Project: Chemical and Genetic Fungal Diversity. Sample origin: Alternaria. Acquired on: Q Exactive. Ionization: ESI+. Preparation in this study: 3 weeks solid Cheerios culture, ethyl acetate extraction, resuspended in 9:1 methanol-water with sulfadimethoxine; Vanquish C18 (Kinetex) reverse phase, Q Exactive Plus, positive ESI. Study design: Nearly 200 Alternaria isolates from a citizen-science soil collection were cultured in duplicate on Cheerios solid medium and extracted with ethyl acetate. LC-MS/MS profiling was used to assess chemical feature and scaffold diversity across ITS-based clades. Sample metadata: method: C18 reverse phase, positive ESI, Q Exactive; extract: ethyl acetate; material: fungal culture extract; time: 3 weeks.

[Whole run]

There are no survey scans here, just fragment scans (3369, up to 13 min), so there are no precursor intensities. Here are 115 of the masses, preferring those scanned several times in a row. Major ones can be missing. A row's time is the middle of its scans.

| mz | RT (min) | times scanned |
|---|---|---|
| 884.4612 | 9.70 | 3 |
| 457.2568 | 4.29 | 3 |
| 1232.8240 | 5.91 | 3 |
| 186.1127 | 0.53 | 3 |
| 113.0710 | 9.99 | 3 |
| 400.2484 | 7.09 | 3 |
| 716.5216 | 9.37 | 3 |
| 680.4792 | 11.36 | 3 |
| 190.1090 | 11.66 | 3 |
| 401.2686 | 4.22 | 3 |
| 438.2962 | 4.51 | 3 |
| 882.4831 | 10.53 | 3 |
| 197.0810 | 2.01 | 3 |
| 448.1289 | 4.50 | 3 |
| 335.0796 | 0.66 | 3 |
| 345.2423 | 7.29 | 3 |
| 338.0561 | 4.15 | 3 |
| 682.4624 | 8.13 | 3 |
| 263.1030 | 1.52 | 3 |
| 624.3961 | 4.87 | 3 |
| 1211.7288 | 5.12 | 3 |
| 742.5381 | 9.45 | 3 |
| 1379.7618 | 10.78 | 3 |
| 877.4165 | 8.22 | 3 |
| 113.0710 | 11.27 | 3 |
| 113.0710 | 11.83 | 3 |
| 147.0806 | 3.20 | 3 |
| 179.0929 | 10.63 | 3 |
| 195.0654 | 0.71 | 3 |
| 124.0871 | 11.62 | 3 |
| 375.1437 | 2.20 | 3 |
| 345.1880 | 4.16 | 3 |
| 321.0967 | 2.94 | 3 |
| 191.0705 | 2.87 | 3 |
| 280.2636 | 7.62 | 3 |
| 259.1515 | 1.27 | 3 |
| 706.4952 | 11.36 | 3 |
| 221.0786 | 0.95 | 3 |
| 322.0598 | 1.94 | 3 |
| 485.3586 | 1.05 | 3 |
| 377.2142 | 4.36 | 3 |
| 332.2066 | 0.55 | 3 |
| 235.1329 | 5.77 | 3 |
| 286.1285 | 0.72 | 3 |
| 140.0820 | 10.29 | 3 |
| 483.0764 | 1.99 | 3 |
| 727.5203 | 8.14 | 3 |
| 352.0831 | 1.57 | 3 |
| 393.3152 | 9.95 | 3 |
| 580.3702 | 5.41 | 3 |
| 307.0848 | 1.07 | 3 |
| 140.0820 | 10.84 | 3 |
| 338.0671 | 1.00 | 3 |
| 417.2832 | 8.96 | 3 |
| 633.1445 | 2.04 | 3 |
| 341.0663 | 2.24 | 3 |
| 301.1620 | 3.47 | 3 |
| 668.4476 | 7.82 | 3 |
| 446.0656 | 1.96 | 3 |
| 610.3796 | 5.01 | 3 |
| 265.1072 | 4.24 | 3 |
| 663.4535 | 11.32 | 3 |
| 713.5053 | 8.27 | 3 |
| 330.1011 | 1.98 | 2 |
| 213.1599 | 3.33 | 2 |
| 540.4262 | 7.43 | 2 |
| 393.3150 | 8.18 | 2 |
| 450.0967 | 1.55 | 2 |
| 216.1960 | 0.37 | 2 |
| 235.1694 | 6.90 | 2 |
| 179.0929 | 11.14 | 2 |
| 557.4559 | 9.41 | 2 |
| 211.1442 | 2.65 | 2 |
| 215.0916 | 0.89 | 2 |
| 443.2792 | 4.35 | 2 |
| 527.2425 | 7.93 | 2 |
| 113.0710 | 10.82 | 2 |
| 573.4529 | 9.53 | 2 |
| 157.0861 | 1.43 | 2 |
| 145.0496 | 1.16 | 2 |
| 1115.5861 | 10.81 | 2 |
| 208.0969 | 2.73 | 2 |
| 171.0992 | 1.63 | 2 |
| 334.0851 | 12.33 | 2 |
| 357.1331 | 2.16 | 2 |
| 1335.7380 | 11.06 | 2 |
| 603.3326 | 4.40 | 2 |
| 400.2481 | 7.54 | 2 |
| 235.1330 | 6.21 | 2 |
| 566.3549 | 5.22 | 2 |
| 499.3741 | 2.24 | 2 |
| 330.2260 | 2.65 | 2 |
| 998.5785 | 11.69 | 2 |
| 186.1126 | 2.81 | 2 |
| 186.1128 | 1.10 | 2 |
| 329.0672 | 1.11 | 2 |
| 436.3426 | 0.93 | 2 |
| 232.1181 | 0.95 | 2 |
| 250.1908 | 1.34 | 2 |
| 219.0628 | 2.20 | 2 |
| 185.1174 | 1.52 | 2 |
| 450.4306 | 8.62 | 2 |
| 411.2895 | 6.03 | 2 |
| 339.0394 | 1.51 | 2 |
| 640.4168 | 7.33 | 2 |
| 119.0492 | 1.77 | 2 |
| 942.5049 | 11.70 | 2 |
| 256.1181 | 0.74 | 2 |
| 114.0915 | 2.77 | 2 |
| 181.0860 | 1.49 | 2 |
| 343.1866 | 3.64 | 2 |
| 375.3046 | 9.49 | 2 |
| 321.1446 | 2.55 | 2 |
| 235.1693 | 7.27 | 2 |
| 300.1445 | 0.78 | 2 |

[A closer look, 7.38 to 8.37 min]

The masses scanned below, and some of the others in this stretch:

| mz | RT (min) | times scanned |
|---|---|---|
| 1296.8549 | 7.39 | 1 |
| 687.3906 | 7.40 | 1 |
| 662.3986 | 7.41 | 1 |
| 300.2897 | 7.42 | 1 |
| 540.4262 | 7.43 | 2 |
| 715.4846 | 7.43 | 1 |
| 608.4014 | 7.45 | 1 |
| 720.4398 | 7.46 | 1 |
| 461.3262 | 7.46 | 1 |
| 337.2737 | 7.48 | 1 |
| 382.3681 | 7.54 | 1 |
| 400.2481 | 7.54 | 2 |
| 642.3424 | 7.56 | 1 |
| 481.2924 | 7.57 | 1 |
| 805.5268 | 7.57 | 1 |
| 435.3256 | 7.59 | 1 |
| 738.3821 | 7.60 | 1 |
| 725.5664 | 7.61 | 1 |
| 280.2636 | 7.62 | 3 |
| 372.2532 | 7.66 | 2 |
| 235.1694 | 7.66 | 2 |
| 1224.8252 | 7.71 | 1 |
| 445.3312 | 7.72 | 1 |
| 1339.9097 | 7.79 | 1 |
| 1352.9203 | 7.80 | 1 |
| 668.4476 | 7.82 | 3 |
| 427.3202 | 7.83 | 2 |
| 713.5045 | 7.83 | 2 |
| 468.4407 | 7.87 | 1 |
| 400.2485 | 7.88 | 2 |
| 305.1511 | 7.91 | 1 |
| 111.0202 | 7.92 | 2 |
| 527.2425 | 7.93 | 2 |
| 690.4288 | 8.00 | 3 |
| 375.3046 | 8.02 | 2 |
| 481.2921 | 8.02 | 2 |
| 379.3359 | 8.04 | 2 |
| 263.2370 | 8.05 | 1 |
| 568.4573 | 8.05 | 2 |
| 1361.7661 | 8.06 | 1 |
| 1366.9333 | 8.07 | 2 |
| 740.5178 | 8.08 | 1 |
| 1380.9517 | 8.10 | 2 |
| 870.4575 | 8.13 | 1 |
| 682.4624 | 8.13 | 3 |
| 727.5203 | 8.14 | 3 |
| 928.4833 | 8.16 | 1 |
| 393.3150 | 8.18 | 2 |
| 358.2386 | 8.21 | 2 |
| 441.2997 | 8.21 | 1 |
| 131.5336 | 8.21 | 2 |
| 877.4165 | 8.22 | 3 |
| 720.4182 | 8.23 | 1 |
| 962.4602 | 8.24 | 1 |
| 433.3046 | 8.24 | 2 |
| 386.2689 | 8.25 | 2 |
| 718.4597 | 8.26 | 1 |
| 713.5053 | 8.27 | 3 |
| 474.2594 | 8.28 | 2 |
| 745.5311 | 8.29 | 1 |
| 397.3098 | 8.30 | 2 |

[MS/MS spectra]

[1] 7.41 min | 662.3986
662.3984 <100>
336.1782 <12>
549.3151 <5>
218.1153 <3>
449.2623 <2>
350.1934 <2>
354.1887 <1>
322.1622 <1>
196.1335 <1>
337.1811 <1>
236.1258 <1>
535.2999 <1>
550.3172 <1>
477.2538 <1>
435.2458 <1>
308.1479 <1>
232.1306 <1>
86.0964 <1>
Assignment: The ion is C33H57N3NaO9+. Likely class: Peptidomimetics.
Peak formulas, by exact mass: 86.0964 C5H12N+; 196.1335 C11H18NO2+; 218.1153 C11H17NNaO2+; 232.1306 C12H19NNaO2+; 236.1258 C11H19NNaO3+; 308.1479 C14H23NNaO5+; 336.1782 C16H27NNaO5+; 354.1887 C16H29NNaO6+; 435.2458 C21H36N2NaO6+; 449.2623 C22H38N2NaO6+; 549.3151 C27H46N2NaO8+; 662.3984 precursor

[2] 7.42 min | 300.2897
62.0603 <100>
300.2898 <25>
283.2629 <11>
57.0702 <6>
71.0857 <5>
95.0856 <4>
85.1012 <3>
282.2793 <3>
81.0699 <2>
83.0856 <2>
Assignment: [M+H]+ of Palmitoylethanolamide (C18H37NO2); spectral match. CCCCCCCCCCCCCCCC(=O)NCCO Chain, branch and double-bond positions are not determined.
Peak formulas, by exact mass: 57.0702 C4H9+; 62.0603 C2H8NO+; 71.0857 C5H11+; 81.0699 C6H9+; 83.0856 C6H11+; 85.1012 C6H13+; 95.0856 C7H11+; 282.2793 C18H36NO+; 283.2629 C18H35O2+; 300.2898 precursor

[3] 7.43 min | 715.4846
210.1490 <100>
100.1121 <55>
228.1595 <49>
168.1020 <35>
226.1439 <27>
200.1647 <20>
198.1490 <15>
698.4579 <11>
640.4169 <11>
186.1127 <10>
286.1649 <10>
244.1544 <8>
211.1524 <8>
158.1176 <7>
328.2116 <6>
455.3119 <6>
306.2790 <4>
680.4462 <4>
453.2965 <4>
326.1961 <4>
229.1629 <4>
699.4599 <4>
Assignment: Ion C36H67N4O10+, likely [M+NH4]+ of C36H63N3O10; structure open.
Peak formulas, by exact mass: 100.1121 C6H14N+; 158.1176 C8H16NO2+; 168.1020 C9H14NO2+; 186.1127 C9H16NO3+; 198.1490 C11H20NO2+; 200.1647 C11H22NO2+; 210.1490 C12H20NO2+; 226.1439 C12H20NO3+; 228.1595 C12H22NO3+; 244.1544 C12H22NO4+; 286.1649 C14H24NO5+; 306.2790 C20H36NO+; 328.2116 C17H30NO5+; 455.3119 C24H43N2O6+; 640.4169 C33H58N3O9+; 698.4579 C36H64N3O10+

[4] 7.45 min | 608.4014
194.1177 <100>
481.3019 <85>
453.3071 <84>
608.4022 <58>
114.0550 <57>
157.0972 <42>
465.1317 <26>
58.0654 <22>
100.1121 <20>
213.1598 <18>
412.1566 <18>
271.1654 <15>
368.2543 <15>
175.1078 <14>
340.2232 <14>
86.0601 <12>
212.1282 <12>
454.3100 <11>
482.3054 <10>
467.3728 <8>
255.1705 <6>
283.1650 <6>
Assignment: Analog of 3-L-Valinedestruxin B (CCC(C)C1NC(=O)C2CCCN2C(=O)C(CC(C)C)OC(=O)CCNC(=O)C(C)N(C)C(=O)C(C(C)C)NC1=O); mass difference +28.0313, +C2H4. 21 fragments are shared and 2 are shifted. Formula C31H53N5O7, [M+H]+. Treat the relationship as a lead only.
Peak formulas, by exact mass: 58.0654 C3H8N+; 86.0601 C4H8NO+; 114.0550 C5H8NO2+; 157.0972 C7H13N2O2+; 175.1078 C7H15N2O3+; 194.1177 C11H16NO2+; 212.1282 C11H18NO3+; 213.1598 C11H21N2O2+; 255.1705 C13H23N2O3+; 271.1654 C13H23N2O4+; 283.1650 C14H23N2O4+; 340.2232 C17H30N3O4+; 368.2543 C19H34N3O4+; 453.3071 C23H41N4O5+; 481.3019 C24H41N4O6+; 608.4022 precursor

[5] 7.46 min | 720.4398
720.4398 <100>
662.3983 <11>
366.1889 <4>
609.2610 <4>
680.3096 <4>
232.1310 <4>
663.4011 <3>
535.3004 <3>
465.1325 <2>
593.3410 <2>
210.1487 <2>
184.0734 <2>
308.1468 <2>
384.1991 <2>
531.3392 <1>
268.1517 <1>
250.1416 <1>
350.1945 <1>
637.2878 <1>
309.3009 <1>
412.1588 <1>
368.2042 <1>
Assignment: Elutes with scan 3, and together they fit one molecule, C36H63N3O10, as [M+NH4]+ there and [M+Na]+ here. The ion is then C36H63N3NaO10+.
Peak formulas, by exact mass: 210.1487 C12H20NO2+; 232.1310 C12H19NNaO2+; 250.1416 C12H21NNaO3+; 268.1517 C12H23NNaO4+; 308.1468 C14H23NNaO5+; 350.1945 C17H29NNaO5+; 366.1889 C17H29NNaO6+; 412.1588 C17H27NNaO9+; 531.3392 C28H48N2NaO6+; 593.3410 C29H50N2NaO9+; 662.3983 C33H57N3NaO9+; 720.4398 precursor

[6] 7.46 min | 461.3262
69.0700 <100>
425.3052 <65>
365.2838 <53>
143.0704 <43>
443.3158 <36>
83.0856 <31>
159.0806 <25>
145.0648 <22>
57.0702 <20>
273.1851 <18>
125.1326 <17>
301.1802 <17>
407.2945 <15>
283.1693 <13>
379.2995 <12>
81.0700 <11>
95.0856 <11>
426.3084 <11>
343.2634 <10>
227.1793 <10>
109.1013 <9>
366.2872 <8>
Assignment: The ion is C28H45O5+.
Peak formulas, by exact mass: 57.0702 C4H9+; 69.0700 C5H9+; 81.0700 C6H9+; 83.0856 C6H11+; 95.0856 C7H11+; 109.1013 C8H13+; 125.1326 C9H17+; 143.0704 C7H11O3+; 145.0648 C10H9O+; 159.0806 C11H11O+; 227.1793 C17H23+; 273.1851 C18H25O2+; 301.1802 C19H25O3+; 343.2634 C23H35O2+; 365.2838 C26H37O+; 379.2995 C27H39O+; 407.2945 C28H39O2+; 425.3052 C28H41O3+; 443.3158 C28H43O4+

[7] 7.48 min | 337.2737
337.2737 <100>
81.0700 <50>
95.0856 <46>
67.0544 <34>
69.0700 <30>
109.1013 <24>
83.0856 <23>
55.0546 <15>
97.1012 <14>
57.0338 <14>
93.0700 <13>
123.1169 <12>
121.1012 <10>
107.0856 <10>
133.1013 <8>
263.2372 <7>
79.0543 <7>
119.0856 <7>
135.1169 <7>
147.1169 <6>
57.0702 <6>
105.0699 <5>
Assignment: The ion is C21H37O3+.
Peak formulas, by exact mass: 55.0546 C4H7+; 57.0338 C3H5O+; 57.0702 C4H9+; 67.0544 C5H7+; 69.0700 C5H9+; 79.0543 C6H7+; 81.0700 C6H9+; 83.0856 C6H11+; 93.0700 C7H9+; 95.0856 C7H11+; 97.1012 C7H13+; 105.0699 C8H9+; 107.0856 C8H11+; 109.1013 C8H13+; 119.0856 C9H11+; 121.1012 C9H13+; 123.1169 C9H15+; 133.1013 C10H13+; 135.1169 C10H15+; 147.1169 C11H15+; 263.2372 C18H31O+; 337.2737 precursor

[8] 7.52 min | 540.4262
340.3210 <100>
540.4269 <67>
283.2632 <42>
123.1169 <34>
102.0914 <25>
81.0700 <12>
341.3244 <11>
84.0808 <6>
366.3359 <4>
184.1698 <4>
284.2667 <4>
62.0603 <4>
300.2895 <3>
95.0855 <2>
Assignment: Ion C31H58NO6+, likely [M+H]+ of C31H57NO6; structure open.
Peak formulas, by exact mass: 81.0700 C6H9+; 84.0808 C5H10N+; 102.0914 C5H12NO+; 123.1169 C9H15+; 283.2632 C18H35O2+; 340.3210 C21H42NO2+; 366.3359 C23H44NO2+; 540.4269 precursor
Structure candidates for C31H57NO6 [M+H]+, most likely first: 0.23 CCCCCCCCCCCCCCCC(=O)OCCN1C(C)(C)CC(OC(=O)CCC(=O)O)CC1(C)C (in silico); 0.77 other

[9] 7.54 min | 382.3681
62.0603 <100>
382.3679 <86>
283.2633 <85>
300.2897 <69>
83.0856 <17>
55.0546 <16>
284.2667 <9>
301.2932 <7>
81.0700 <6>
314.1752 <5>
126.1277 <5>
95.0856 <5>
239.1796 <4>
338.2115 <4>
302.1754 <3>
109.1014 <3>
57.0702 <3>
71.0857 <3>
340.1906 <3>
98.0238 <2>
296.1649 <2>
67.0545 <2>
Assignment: Level 3: NAE 22:1 | C24H47NO2 | [M+H]+.
Peak formulas, by exact mass: 55.0546 C4H7+; 62.0603 C2H8NO+; 81.0700 C6H9+; 83.0856 C6H11+; 95.0856 C7H11+; 126.1277 C8H16N+; 283.2633 C18H35O2+; 300.2897 C18H38NO2+; 382.3679 precursor

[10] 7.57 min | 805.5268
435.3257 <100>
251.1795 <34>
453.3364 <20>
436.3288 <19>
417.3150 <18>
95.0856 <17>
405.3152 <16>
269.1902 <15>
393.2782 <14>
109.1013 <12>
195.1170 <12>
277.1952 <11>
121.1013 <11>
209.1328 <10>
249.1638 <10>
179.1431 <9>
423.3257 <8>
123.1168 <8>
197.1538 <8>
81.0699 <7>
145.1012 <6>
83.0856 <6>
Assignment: Low-mass fragments fit 145.1012 C11H13+, 123.1168 C9H15+, 121.1013 C9H13+, 109.1013 C8H13+, 95.0856 C7H11+, 83.0856 C6H11+, 81.0699 C6H9+.

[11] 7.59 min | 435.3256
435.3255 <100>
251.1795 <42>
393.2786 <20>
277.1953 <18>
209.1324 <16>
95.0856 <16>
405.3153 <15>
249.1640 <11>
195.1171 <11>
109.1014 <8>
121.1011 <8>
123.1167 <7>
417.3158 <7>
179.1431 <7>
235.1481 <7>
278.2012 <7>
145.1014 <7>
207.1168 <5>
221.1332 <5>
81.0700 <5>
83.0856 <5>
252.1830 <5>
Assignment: The ion is C30H43O2+.
Peak formulas, by exact mass: 81.0700 C6H9+; 83.0856 C6H11+; 95.0856 C7H11+; 109.1014 C8H13+; 121.1011 C9H13+; 123.1167 C9H15+; 145.1014 C11H13+; 179.1431 C12H19O+; 195.1171 C15H15+; 207.1168 C16H15+; 209.1324 C16H17+; 221.1332 C17H17+; 235.1481 C18H19+; 249.1640 C19H21+; 251.1795 C19H23+; 277.1953 C21H25+; 393.2786 C27H37O2+; 405.3153 C29H41O+; 417.3158 C30H41O+; 435.3255 precursor

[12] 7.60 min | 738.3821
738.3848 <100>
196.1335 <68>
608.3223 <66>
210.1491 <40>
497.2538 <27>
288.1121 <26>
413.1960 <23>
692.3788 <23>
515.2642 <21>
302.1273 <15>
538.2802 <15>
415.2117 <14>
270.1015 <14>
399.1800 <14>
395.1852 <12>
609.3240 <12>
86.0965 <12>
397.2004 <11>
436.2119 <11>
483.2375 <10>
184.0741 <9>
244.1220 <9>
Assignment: Mass differences fit CH2O2 to 692.3788. Low-mass fragments fit 86.0965 C5H12N+. Tentative formulas, best first: C39H57NNaO11+, score 0.33.

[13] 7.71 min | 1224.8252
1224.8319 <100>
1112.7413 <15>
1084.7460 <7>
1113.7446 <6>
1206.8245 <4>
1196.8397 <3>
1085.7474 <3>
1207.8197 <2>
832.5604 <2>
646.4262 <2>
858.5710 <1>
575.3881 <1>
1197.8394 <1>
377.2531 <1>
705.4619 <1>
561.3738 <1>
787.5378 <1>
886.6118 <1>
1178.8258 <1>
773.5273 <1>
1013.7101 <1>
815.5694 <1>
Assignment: Ion C62H111N11NaO12+, likely [M+Na]+ of C62H111N11O12; structure open.
Peak formulas, by exact mass: 1178.8258 C61H109N11NaO10+; 1196.8397 C61H111N11NaO11+; 1206.8245 C62H109N11NaO11+; 1224.8319 precursor
Structure candidates for C62H111N11O12 [M+Na]+, most likely first: 0.08 CC=CCC(C)C(O)C1C(=O)NC(CC)C(=O)N(C)CC(=O)N(C)C(CC(C)C)C(=O)NC(C(C)C)C(=O)N(C)C(CC(C)C)C(=O)NC(C)C(=O)N(C)CC(=O)N(C)C(CC(C)C)C(=O)N(C)C(CC(C)C)C(=O)N(C)C(C(C)C)C(=O)N1C; 0.05 CC=CCC(C)C(O)C1C(=O)NC(CC)C(=O)N(C)CC(=O)N(C)C(C)C(=O)NC(C(C)C)C(=O)N(C)C(CC(C)C)C(=O)NC(CC(C)C)C(=O)NC(C)C(=O)N(C)C(CC(C)C)C(=O)N(C)C(CC(C)C)C(=O)N(C)C(C(C)C)C(=O)N1C; 0.05 CC=CCC(C)C(O)C1C(=O)NC(CC)C(=O)N(C)CC(=O)N(C)C(C(C)CC)C(=O)NC(C(C)C)C(=O)N(C)C(CC(C)C)C(=O)NC(C)C(=O)NC(C)C(=O)N(C)C(CC(C)C)C(=O)N(C)C(CC(C)C)C(=O)N(C)C(C(C)C)C(=O)N1C; 0.05 CC=CCC(C)C(O)C1C(=O)NC(CC)C(=O)N(C)CC(=O)N(CC)C(C(C)C)C(=O)NC(C(C)C)C(=O)N(C)C(CC(C)C)C(=O)NC(C)C(=O)NC(C)C(=O)N(C)C(CC(C)C)C(=O)N(C)C(CC(C)C)C(=O)N(C)C(C(C)C)C(=O)N1C; 0.77 other

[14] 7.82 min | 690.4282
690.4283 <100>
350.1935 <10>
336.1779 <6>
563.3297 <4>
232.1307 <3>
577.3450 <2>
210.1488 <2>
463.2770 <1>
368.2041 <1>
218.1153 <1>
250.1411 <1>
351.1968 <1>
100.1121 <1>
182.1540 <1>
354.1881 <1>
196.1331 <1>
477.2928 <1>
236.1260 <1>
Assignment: The ion is C35H61N3NaO9+.
Peak formulas, by exact mass: 100.1121 C6H14N+; 182.1540 C11H20NO+; 196.1331 C11H18NO2+; 210.1488 C12H20NO2+; 218.1153 C11H17NNaO2+; 232.1307 C12H19NNaO2+; 236.1260 C11H19NNaO3+; 250.1411 C12H21NNaO3+; 463.2770 C23H40N2NaO6+; 477.2928 C24H42N2NaO6+; 563.3297 C28H48N2NaO8+; 577.3450 C29H50N2NaO8+; 690.4283 precursor

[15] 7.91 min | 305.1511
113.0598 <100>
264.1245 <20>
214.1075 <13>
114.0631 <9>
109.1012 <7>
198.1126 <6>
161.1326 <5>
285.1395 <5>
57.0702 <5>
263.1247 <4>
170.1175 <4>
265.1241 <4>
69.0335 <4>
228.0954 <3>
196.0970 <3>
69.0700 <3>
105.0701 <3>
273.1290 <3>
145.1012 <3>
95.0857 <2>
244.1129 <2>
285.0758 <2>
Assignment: Low-mass fragments fit 161.1326 C12H17+, 113.0598 C6H9O2+, 109.1012 C8H13+, 57.0702 C4H9+.

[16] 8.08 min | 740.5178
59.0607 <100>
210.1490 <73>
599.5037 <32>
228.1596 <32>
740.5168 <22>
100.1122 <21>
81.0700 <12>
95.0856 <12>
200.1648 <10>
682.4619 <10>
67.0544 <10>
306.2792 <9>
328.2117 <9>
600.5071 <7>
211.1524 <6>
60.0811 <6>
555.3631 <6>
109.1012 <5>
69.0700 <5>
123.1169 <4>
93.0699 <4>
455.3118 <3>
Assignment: Best ion formula, uncertain: C38H70N5O9+. Another ion of the same compound would help confirm this.
Peak formulas, by exact mass: 59.0607 C2H7N2+; 60.0811 C3H10N+; 67.0544 C5H7+; 69.0700 C5H9+; 81.0700 C6H9+; 95.0856 C7H11+; 100.1122 C6H14N+; 109.1012 C8H13+; 200.1648 C11H22NO2+; 210.1490 C12H20NO2+; 228.1596 C12H22NO3+; 306.2792 C20H36NO+; 328.2117 C17H30NO5+; 555.3631 C29H51N2O8+; 599.5037 C37H65N3O3+•; 682.4619 C36H64N3O9+; 740.5168 precursor

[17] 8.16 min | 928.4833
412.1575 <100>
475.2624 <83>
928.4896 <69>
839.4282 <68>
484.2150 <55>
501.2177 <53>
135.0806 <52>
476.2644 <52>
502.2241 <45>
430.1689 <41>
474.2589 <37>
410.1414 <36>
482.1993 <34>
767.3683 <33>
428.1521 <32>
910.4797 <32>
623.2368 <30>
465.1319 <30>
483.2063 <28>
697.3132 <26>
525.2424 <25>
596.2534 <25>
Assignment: Low-mass fragments fit 135.0806 C9H11O+.

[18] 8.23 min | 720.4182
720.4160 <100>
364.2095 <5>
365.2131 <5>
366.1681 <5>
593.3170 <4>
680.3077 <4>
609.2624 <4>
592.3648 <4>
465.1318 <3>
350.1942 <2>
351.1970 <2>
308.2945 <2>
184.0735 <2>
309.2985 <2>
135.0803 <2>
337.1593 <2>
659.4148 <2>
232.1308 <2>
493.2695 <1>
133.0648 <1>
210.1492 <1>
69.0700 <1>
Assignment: Low-mass fragments fit 135.0803 C9H11O+, 69.0700 C5H9+.

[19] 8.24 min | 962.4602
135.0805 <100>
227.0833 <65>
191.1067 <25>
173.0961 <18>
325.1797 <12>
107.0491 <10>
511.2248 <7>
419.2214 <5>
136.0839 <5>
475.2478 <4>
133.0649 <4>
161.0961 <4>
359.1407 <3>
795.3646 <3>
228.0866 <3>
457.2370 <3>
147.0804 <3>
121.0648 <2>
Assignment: Low-mass fragments fit 135.0805 C9H11O+, 107.0491 C7H7O+.

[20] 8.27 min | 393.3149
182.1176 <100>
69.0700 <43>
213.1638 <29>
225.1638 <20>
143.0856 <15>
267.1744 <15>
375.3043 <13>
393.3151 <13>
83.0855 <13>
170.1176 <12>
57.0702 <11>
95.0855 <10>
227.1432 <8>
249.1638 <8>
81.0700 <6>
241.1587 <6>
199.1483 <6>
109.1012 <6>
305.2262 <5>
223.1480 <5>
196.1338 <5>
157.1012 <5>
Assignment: Best ion formula, uncertain: C28H41O+. This scan alone may not settle the call.
Peak formulas, by exact mass: 57.0702 C4H9+; 69.0700 C5H9+; 81.0700 C6H9+; 83.0855 C6H11+; 95.0855 C7H11+; 109.1012 C8H13+; 143.0856 C11H11+; 157.1012 C12H13+; 199.1483 C15H19+; 213.1638 C16H21+; 223.1480 C17H19+; 225.1638 C17H21+; 227.1432 C16H19O+; 241.1587 C17H21O+; 249.1638 C19H21+; 267.1744 C19H23O+; 305.2262 C23H29+; 375.3043 C28H39+; 393.3151 precursor

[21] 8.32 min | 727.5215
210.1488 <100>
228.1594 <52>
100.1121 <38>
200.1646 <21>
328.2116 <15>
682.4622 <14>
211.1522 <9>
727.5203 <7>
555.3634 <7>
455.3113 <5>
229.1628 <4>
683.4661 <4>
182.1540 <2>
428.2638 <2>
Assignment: Best ion formula, uncertain: C38H71N4O9+.
Peak formulas, by exact mass: 100.1121 C6H14N+; 200.1646 C11H22NO2+; 210.1488 C12H20NO2+; 228.1594 C12H22NO3+; 328.2116 C17H30NO5+; 455.3113 C24H43N2O6+; 555.3634 C29H51N2O8+; 682.4622 C36H64N3O9+; 727.5203 precursor

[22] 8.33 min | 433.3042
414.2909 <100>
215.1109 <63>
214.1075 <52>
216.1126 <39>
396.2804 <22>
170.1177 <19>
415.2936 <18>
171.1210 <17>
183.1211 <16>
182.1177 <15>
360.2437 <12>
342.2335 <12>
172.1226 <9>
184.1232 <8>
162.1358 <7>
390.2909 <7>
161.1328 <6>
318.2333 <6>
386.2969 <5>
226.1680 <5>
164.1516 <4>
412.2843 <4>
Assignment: Low-mass fragments fit 170.1177 C9H16NO2+, 161.1328 C12H17+.

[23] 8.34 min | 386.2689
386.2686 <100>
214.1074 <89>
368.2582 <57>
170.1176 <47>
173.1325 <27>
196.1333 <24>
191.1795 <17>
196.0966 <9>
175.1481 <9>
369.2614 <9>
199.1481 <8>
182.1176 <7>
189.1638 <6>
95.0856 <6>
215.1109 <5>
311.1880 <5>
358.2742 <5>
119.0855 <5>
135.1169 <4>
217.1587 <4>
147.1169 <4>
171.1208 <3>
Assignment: Ion C24H36NO3+, likely [M+H]+ of C24H35NO3; structure open.
Peak formulas, by exact mass: 95.0856 C7H11+; 119.0855 C9H11+; 135.1169 C10H15+; 147.1169 C11H15+; 170.1176 C9H16NO2+; 173.1325 C13H17+; 175.1481 C13H19+; 182.1176 C10H16NO2+; 189.1638 C14H21+; 191.1795 C14H23+; 196.0966 C10H14NO3+; 196.1333 C11H18NO2+; 199.1481 C15H19+; 217.1587 C15H21O+; 358.2742 C23H36NO2+; 368.2582 C24H34NO2+; 386.2686 precursor

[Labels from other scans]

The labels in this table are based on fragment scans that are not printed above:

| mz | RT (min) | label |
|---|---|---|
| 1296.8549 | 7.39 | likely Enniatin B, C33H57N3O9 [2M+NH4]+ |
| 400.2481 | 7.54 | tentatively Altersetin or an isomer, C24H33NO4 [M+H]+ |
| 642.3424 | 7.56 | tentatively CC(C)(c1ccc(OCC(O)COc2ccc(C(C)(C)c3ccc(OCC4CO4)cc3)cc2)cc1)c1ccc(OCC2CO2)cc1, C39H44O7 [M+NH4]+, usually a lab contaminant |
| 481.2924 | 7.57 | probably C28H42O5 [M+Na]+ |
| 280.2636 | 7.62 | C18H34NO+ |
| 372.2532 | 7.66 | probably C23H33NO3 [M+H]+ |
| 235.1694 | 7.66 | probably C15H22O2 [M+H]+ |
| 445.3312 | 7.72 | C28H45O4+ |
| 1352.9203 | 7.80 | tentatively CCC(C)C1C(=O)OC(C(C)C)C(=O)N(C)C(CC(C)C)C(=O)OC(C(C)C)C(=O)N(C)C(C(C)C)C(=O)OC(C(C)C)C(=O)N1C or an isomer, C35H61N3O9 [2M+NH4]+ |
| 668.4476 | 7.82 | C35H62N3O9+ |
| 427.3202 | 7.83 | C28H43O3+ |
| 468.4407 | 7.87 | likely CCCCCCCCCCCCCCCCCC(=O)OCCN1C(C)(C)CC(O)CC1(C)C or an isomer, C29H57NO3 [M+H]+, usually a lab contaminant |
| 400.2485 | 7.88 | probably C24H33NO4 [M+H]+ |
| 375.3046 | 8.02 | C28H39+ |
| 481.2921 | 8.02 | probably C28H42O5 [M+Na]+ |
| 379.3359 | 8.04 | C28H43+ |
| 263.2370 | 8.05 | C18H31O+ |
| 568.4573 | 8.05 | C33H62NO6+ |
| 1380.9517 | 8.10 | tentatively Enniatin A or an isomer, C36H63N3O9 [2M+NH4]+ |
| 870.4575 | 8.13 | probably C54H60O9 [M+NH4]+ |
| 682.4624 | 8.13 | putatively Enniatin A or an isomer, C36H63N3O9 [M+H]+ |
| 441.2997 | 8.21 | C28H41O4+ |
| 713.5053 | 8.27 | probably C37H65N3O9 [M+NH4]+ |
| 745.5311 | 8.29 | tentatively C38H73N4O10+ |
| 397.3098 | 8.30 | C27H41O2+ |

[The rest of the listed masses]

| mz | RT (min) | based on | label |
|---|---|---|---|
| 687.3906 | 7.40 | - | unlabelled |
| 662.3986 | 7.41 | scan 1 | C33H57N3NaO9+ |
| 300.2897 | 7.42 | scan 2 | putatively Palmitoylethanolamide or an isomer, C18H37NO2 [M+H]+ |
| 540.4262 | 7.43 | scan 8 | probably C31H57NO6 [M+H]+ |
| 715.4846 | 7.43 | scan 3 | probably C36H63N3O10 [M+NH4]+ |
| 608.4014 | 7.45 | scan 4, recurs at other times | probably C31H53N5O7 [M+H]+ (perhaps background, or a peak's tail) |
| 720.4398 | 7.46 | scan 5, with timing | probably [M+Na]+ of the molecule that gives 715.4846 (C36H63N3O10) |
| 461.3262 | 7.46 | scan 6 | C28H45O5+ |
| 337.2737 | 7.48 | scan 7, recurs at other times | C21H37O3+ (perhaps background, or a peak's tail) |
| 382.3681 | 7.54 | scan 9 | NAE 22:1, C24H47NO2 [M+H]+ |
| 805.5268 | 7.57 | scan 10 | unlabelled |
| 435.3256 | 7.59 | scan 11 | C30H43O2+ |
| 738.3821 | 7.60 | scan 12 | unlabelled |
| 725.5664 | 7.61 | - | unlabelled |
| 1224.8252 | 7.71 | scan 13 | probably C62H111N11O12 [M+Na]+ |
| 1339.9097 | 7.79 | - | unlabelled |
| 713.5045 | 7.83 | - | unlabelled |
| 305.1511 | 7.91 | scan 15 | unlabelled |
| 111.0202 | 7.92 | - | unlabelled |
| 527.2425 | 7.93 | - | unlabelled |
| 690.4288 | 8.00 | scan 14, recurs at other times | C35H61N3NaO9+ (perhaps background, or a peak's tail) |
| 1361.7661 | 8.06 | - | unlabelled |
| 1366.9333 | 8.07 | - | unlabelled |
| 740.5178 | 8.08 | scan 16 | tentatively C38H70N5O9+ |
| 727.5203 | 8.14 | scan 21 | tentatively C38H71N4O9+ |
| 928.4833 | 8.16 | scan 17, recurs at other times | unlabelled (perhaps background, or a peak's tail) |
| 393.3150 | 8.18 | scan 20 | tentatively C28H41O+ |
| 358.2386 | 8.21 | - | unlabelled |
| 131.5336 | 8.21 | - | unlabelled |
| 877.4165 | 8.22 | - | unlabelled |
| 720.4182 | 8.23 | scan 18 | unlabelled |
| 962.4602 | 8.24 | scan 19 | unlabelled |
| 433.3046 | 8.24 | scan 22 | unlabelled |
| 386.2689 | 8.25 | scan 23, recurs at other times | probably C24H35NO3 [M+H]+ (perhaps background, or a peak's tail) |
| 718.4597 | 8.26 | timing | probably [M+Na]+ of the molecule that gives 713.5053 (C37H65N3O9) |
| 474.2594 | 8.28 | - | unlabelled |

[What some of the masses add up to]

- At 7.43 min, 2 masses probably come from one molecule, C36H63N3O10: 715.4846 [M+NH4]+ and 720.4398 [M+Na]+.
- At 8.27 min, 2 masses probably come from one molecule, C37H65N3O9: 713.5053 [M+NH4]+ and 718.4597 [M+Na]+.